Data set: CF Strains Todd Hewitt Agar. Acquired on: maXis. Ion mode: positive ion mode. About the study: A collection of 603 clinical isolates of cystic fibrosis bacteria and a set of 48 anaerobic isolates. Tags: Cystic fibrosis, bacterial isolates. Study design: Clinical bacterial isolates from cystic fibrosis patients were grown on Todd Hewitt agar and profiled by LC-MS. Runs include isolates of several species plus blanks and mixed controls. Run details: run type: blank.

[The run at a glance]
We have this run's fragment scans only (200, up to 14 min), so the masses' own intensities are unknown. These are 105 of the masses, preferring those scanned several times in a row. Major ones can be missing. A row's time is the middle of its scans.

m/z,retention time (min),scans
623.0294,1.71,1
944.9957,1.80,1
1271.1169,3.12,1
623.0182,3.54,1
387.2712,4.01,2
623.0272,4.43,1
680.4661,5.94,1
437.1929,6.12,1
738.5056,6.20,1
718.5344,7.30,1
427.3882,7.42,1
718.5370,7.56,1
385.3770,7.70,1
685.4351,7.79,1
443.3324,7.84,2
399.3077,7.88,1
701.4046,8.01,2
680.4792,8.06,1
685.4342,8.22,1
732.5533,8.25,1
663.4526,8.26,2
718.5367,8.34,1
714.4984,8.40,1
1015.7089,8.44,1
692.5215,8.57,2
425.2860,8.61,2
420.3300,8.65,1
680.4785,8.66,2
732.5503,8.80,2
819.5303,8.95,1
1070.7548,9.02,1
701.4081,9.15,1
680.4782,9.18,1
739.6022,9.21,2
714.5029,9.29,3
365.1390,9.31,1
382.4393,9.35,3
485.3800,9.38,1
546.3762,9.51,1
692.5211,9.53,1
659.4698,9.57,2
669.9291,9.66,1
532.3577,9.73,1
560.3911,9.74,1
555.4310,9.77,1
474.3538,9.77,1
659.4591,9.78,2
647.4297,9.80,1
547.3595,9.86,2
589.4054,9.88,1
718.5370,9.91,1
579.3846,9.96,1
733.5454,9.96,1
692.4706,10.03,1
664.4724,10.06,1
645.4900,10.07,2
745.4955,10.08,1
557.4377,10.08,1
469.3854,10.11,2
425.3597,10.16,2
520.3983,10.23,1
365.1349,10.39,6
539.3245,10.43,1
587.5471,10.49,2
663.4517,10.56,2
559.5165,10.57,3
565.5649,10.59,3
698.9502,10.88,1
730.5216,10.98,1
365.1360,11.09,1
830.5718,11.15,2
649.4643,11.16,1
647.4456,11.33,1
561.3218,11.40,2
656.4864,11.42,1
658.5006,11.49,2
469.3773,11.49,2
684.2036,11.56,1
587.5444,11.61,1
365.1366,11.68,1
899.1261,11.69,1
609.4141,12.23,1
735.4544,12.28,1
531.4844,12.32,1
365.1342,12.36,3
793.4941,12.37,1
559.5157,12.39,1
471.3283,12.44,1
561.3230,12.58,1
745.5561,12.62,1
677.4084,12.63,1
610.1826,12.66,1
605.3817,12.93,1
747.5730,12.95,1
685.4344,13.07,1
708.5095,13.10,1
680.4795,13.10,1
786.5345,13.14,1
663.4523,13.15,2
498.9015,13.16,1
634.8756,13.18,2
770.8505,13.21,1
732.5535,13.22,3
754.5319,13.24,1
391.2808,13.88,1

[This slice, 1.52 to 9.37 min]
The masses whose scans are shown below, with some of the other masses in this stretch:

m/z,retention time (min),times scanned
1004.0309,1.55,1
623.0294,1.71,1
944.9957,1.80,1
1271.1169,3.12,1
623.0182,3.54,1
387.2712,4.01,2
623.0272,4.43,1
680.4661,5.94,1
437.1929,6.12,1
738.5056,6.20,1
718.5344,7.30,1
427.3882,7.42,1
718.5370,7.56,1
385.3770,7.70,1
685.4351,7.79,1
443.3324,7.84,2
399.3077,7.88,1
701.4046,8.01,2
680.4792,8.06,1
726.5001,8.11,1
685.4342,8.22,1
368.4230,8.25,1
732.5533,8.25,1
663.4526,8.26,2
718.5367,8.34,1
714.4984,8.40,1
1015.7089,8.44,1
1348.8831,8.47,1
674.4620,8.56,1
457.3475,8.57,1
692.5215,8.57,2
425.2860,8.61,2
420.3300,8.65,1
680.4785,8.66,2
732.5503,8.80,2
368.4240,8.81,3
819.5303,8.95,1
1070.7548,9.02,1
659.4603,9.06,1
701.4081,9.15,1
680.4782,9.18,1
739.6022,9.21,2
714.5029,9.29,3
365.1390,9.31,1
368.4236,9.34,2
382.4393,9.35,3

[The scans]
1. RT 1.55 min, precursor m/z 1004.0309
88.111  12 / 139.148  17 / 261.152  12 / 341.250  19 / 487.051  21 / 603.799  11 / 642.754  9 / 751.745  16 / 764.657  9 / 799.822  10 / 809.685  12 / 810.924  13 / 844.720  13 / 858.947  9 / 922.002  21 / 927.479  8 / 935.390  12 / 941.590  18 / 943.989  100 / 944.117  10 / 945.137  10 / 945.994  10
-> Small ions: 139.148 C10H19+, 88.111 C5H14N+. No formula scored well. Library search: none.

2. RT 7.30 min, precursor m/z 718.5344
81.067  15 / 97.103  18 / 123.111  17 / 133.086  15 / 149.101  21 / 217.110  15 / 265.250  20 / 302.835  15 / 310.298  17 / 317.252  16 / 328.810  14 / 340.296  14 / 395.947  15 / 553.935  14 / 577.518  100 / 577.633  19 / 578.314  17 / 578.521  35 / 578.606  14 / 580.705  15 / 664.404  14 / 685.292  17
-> phosphatidylethanolamine; PE 34:1; C39H76NO8P; [M+H]+.
Assigned peaks:
  577.518 = C37H69O4+ (loss of C2H8NO4P)
  265.250 = C18H33O+

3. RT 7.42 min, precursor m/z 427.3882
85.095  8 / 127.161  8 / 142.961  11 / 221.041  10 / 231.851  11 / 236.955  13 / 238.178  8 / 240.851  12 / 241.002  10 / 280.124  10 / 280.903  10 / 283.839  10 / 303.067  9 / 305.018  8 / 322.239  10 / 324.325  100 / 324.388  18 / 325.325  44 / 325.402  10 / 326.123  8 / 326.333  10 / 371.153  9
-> Ion formula C25H51N2O3+; adduct and structure open. A better scan would help confirm this. Some main peaks are unassigned, so the spectrum may be mixed.

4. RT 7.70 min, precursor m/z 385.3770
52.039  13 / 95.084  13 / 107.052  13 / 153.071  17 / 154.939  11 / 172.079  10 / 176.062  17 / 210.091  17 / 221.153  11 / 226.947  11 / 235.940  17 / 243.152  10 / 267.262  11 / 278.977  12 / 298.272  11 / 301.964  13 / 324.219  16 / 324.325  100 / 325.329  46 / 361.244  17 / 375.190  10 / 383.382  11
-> Ion formula C23H49N2O2+; adduct and structure open. A better scan would help confirm this.

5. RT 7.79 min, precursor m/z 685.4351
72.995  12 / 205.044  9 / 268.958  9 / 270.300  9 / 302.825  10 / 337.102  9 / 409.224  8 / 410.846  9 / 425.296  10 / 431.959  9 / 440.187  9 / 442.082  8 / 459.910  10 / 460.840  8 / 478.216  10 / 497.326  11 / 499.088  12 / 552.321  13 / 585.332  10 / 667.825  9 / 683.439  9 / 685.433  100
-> Ion formula C42H63NaO4P+; adduct and structure open. Another ion of the same compound would help confirm this.

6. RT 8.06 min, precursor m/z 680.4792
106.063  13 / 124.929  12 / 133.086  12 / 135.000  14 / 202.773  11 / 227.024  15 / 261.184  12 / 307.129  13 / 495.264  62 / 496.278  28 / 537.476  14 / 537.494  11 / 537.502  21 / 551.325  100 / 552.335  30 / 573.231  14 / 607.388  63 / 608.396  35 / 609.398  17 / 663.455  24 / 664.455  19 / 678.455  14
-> Tentatively Tris(2,4-di-tert-butylphenyl)phosphate, CC(C)(C)c1ccc(OP(=O)(Oc2ccc(C(C)(C)C)cc2C(C)(C)C)Oc2ccc(C(C)(C)C)cc2C(C)(C)C)c(C(C)(C)C)c1 (C42H63O4P, [M+NH4]+). Estimated probability 0.52.
Assigned peaks:
  663.455 = C42H64O4P+ (loss of NH3)
  607.388 = C38H56O4P+ (loss of C4H11N)
  551.325 = C34H48O4P+ (loss of C8H19N)
  537.502 = C38H65O+ (loss of C4H2NO3P)
  495.264 = C30H40O4P+ (loss of C12H27N)
Structure candidates for C42H63O4P [M+NH4]+, most likely first:
  0.52 Tris(2,4-di-tert-butylphenyl)phosphate, CC(C)(C)c1ccc(OP(=O)(Oc2ccc(C(C)(C)C)cc2C(C)(C)C)Oc2ccc(C(C)(C)C)cc2C(C)(C)C)c(C(C)(C)C)c1
  0.48 something else

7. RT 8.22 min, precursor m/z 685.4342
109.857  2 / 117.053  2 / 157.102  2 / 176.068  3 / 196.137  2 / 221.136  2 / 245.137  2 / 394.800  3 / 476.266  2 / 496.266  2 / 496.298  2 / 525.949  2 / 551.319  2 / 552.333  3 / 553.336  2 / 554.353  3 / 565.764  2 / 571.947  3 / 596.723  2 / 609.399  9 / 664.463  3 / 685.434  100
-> Ion formula C42H63NaO4P+; adduct and structure open. Another ion of the same compound would help confirm this.

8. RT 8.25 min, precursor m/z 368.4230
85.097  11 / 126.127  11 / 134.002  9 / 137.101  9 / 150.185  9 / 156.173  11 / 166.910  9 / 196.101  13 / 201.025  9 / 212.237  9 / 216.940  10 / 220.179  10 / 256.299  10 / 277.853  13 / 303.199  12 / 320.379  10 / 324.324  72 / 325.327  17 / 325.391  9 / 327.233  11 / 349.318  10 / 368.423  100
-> Tentative composition C25H54N+. A better scan would help confirm this. Some main peaks are unassigned, so the spectrum may be mixed.

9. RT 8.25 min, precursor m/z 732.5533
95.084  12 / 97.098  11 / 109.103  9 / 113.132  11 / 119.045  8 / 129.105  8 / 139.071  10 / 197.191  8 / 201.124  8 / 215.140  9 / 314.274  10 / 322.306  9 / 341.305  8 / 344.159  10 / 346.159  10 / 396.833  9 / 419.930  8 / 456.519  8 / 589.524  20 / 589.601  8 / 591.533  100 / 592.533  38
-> Level 3: PE 35:1 | C40H78NO8P | [M+H]+.
Assigned peaks:
  591.533 = C38H71O4+ (loss of C2H8NO4P)
  341.305 = C21H41O3+
  197.191 = C13H25O+
  113.132 = C8H17+
  95.084 = C7H11+

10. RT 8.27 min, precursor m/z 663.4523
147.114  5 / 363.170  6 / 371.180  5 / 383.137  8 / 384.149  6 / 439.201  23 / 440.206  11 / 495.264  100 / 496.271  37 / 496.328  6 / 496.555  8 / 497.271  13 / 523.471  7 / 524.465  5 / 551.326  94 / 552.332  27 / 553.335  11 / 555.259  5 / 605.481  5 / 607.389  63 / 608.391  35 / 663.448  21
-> C42H63O4P, [M+H]+: Tris(2,4-di-tert-butylphenyl)phosphate or an isomer (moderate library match). c1c(C(C)(C)C)ccc(OP(=O)(Oc2ccc(C(C)(C)C)cc2C(C)(C)C)Oc2ccc(C(C)(C)C)cc2C(C)(C)C)c1C(C)(C)C. (Organic acids and derivatives / Organic phosphoric acids and derivatives).
Assigned peaks:
  663.448 = C42H64O4P+ precursor
  607.389 = C38H56O4P+ (loss of C4H8)
  551.326 = C34H48O4P+ (loss of C8H16)
  495.264 = C30H40O4P+ (loss of C12H24)
  439.201 = C26H32O4P+
  383.137 = C22H24O4P+

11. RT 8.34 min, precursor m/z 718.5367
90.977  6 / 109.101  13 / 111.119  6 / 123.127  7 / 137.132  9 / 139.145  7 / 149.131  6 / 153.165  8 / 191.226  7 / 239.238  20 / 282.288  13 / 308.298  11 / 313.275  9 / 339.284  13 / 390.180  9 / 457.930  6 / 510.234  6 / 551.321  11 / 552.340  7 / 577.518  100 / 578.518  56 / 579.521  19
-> phosphatidylethanolamine; PE 34:1; C39H76NO8P; [M+H]+.
Assigned peaks:
  577.518 = C37H69O4+ (loss of C2H8NO4P)
  313.275 = C19H37O3+
  239.238 = C16H31O+
  149.131 = C11H17+
  137.132 = C10H17+
  109.101 = C8H13+

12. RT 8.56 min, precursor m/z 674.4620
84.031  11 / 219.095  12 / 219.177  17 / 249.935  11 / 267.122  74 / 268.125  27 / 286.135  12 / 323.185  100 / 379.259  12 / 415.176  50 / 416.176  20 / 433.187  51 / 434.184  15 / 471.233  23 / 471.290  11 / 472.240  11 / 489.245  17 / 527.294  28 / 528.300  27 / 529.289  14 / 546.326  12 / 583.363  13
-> [M+NH4]+ of C39H60O8, probably CC(C)(C)c1cc(CCC(=O)OCC(CO)(CO)COC(=O)CCc2cc(C(C)(C)C)c(O)c(C(C)(C)C)c2)cc(C(C)(C)C)c1O. Estimated probability 0.72. Class: Benzene and substituted derivatives. A better scan would help confirm this.
Assigned peaks:
  489.245 = C27H37O8+ (loss of C12H27N)
  471.290 = C25H43O8+
  433.187 = C23H29O8+
  379.259 = C26H35O2+
  323.185 = C18H27O5+
  267.122 = C14H19O5+
Structure candidates for C39H60O8 [M+NH4]+, most likely first:
  0.72 CC(C)(C)c1cc(CCC(=O)OCC(CO)(CO)COC(=O)CCc2cc(C(C)(C)C)c(O)c(C(C)(C)C)c2)cc(C(C)(C)C)c1O
  0.28 something else

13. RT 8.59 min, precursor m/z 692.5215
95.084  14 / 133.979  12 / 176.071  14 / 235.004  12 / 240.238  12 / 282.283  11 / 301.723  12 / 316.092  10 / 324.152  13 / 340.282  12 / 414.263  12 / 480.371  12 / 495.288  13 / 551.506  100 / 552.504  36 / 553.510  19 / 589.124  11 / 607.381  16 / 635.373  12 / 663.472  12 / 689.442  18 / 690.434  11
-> phosphatidylethanolamine; PE 32:0; C37H74NO8P; [M+H]+. Only the total of carbons and double bonds is known.
Assigned peaks:
  551.506 = C35H67O4+ (loss of C2H8NO4P)
  414.263 = C18H41NO7P+
  340.282 = C20H38NO3+
  176.071 = C10H10NO2+
  95.084 = C7H11+

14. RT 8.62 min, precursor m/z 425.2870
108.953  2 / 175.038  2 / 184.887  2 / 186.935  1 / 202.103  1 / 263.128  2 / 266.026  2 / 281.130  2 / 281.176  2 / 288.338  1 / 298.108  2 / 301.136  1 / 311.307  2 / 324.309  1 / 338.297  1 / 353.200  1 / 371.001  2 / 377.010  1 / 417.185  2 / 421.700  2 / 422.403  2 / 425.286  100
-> Tentative composition C22H42NaO6+. Another ion of the same compound would help confirm this.

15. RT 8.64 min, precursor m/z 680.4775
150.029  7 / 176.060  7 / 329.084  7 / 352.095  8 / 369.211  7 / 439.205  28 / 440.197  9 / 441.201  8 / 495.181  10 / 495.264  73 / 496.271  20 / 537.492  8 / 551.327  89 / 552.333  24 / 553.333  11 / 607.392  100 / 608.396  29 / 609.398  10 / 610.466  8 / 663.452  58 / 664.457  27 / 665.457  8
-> [M+NH4]+ of C42H63O4P; probably Tris(2,4-di-tert-butylphenyl)phosphate, CC(C)(C)c1ccc(OP(=O)(Oc2ccc(C(C)(C)C)cc2C(C)(C)C)Oc2ccc(C(C)(C)C)cc2C(C)(C)C)c(C(C)(C)C)c1 or a near isomer. Estimated probability 0.72. Class: Organic phosphoric acids and derivatives.
Assigned peaks:
  663.452 = C42H64O4P+ (loss of NH3)
  607.392 = C38H56O4P+ (loss of C4H11N)
  551.327 = C34H48O4P+ (loss of C8H19N)
  495.264 = C30H40O4P+ (loss of C12H27N)
  440.197 = C25H31NO4P+
  439.205 = C26H32O4P+
Structure candidates for C42H63O4P [M+NH4]+, most likely first:
  0.36 Tris(2,4-di-tert-butylphenyl)phosphate, CC(C)(C)c1ccc(OP(=O)(Oc2ccc(C(C)(C)C)cc2C(C)(C)C)Oc2ccc(C(C)(C)C)cc2C(C)(C)C)c(C(C)(C)C)c1
  0.64 something else

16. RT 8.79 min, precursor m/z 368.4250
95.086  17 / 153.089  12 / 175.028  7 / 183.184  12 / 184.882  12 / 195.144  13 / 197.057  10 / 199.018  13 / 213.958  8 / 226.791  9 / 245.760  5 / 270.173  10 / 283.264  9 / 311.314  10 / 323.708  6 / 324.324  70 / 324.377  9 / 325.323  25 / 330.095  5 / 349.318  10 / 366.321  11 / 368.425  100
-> Tentative composition C25H54N+. A better scan would help confirm this. Some main peaks are unassigned, so the spectrum may be mixed.

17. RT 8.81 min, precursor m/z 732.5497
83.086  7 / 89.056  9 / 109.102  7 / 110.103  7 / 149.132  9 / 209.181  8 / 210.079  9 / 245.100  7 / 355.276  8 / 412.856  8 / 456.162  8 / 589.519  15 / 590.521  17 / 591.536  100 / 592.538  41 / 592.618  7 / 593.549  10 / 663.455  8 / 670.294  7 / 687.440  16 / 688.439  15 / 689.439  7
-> [M+H]+ of PE 35:1, C40H78NO8P (rule-based lipid annotation). Sum composition; the individual chains are not resolved.
Assigned peaks:
  593.549 = C38H73O4+ (loss of C2H6NO4P)
  591.536 = C38H71O4+ (loss of C2H8NO4P)
  590.521 = C34H73NO4P+ (loss of C6H6O4)
  589.519 = C38H69O4+
  149.132 = C11H17+
  109.102 = C8H13+
  83.086 = C6H11+

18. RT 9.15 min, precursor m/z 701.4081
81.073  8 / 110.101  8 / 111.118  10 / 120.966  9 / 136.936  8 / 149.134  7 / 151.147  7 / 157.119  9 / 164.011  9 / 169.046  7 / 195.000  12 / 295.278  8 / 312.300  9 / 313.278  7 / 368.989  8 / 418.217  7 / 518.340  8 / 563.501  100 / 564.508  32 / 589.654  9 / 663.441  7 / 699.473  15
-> Small ions: 111.118 C8H15+. No formula scored well. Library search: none.

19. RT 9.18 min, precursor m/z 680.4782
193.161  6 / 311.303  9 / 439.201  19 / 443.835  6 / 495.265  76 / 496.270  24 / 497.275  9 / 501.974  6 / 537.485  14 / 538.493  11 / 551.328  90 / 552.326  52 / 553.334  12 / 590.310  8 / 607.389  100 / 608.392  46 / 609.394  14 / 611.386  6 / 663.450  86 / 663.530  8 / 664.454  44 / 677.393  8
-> Tentative composition C42H67NO4P+. Estimated probability 0.74. Class: Organic phosphoric acids and derivatives.
Assigned peaks:
  663.450 = C42H64O4P+ (loss of NH3)
  607.389 = C38H56O4P+ (loss of C4H11N)
  552.326 = C33H47NO4P+ (loss of C9H20)
  551.328 = C34H48O4P+ (loss of C8H19N)
  538.493 = C37H64NO+ (loss of C5H3O3P)
  495.265 = C30H40O4P+ (loss of C12H27N)
  439.201 = C26H32O4P+

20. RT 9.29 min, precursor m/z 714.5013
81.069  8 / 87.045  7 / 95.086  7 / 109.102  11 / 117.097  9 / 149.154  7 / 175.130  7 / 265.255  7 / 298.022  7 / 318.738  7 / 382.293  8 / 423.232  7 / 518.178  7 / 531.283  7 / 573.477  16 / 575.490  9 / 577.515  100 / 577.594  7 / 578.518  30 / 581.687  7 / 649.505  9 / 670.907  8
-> Losses from the precursor: C2H8NO4P to 573.477. Small ions: 109.102 C8H13+, 95.086 C7H11+, 87.045 C4H7O2+. No formula scored well. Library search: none.

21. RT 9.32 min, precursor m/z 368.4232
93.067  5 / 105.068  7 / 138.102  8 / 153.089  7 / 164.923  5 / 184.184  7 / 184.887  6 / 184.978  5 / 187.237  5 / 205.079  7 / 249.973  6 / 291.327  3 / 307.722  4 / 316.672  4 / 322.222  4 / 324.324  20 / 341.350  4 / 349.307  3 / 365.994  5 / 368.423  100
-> Tentative composition C25H54N+. A better scan would help confirm this.

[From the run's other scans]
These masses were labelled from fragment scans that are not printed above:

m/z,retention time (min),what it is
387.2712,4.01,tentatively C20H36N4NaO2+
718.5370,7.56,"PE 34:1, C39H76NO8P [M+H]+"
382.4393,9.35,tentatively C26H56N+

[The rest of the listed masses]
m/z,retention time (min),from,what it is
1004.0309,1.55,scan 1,not assigned
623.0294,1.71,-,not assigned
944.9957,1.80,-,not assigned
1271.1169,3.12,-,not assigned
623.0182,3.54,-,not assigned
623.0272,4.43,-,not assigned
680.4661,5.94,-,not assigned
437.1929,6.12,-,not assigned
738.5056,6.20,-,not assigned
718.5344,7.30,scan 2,"PE 34:1, C39H76NO8P [M+H]+"
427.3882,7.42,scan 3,probably C25H51N2O3+ (the spectrum may be mixed)
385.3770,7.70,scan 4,probably C23H49N2O2+
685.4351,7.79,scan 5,probably C42H63NaO4P+
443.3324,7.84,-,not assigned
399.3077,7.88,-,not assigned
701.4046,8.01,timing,"probably [M+K]+ of the molecule that gives 680.4792 (tentatively Tris(2,4-di-tert-butylphenyl)phosphate), usually a lab contaminant"
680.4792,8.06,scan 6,"tentatively Tris(2,4-di-tert-butylphenyl)phosphate, C42H63O4P [M+NH4]+, usually a lab contaminant"
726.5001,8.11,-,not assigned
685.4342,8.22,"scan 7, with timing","probably [M+Na]+ of the molecule that gives 663.4526 (tentatively Tris(2,4-di-tert-butylphenyl)phosphate or an isomer), usually a lab contaminant"
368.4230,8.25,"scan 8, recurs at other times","tentatively C25H54N+ (the spectrum may be mixed) (perhaps background, or a peak's tail)"
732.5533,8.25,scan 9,"PE 35:1, C40H78NO8P [M+H]+"
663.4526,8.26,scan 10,"tentatively Tris(2,4-di-tert-butylphenyl)phosphate or an isomer, C42H63O4P [M+H]+, usually a lab contaminant"
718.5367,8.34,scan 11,"PE 34:1, C39H76NO8P [M+H]+"
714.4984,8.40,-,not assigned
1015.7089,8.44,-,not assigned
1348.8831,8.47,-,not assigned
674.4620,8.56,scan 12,"likely CC(C)(C)c1cc(CCC(=O)OCC(CO)(CO)COC(=O)CCc2cc(C(C)(C)C)c(O)c(C(C)(C)C)c2)cc(C(C)(C)C)c1O, C39H60O8 [M+NH4]+, usually a lab contaminant"
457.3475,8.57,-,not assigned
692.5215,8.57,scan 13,"PE 32:0, C37H74NO8P [M+H]+"
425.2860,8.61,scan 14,tentatively C22H42NaO6+
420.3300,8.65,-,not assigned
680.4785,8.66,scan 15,"likely Tris(2,4-di-tert-butylphenyl)phosphate or an isomer, C42H63O4P [M+NH4]+, usually a lab contaminant"
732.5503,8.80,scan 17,"PE 35:1, C40H78NO8P [M+H]+"
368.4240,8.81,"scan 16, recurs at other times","tentatively C25H54N+ (the spectrum may be mixed) (perhaps background, or a peak's tail)"
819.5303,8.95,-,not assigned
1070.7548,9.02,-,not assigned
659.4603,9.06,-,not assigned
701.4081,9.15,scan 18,not assigned
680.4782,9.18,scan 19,tentatively C42H67NO4P+
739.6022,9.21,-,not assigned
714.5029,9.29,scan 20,not assigned
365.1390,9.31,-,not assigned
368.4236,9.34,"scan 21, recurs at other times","tentatively C25H54N+ (perhaps background, or a peak's tail)"

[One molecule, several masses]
- At 8.06 min, 2 masses probably come from one molecule, tentatively Tris(2,4-di-tert-butylphenyl)phosphate (C42H63O4P), usually a lab contaminant: 680.4792 [M+NH4]+ and 701.4046 [M+K]+.
- At 8.26 min, 2 masses probably come from one molecule, tentatively Tris(2,4-di-tert-butylphenyl)phosphate or an isomer (C42H63O4P), usually a lab contaminant: 663.4526 [M+H]+ and 685.4342 [M+Na]+.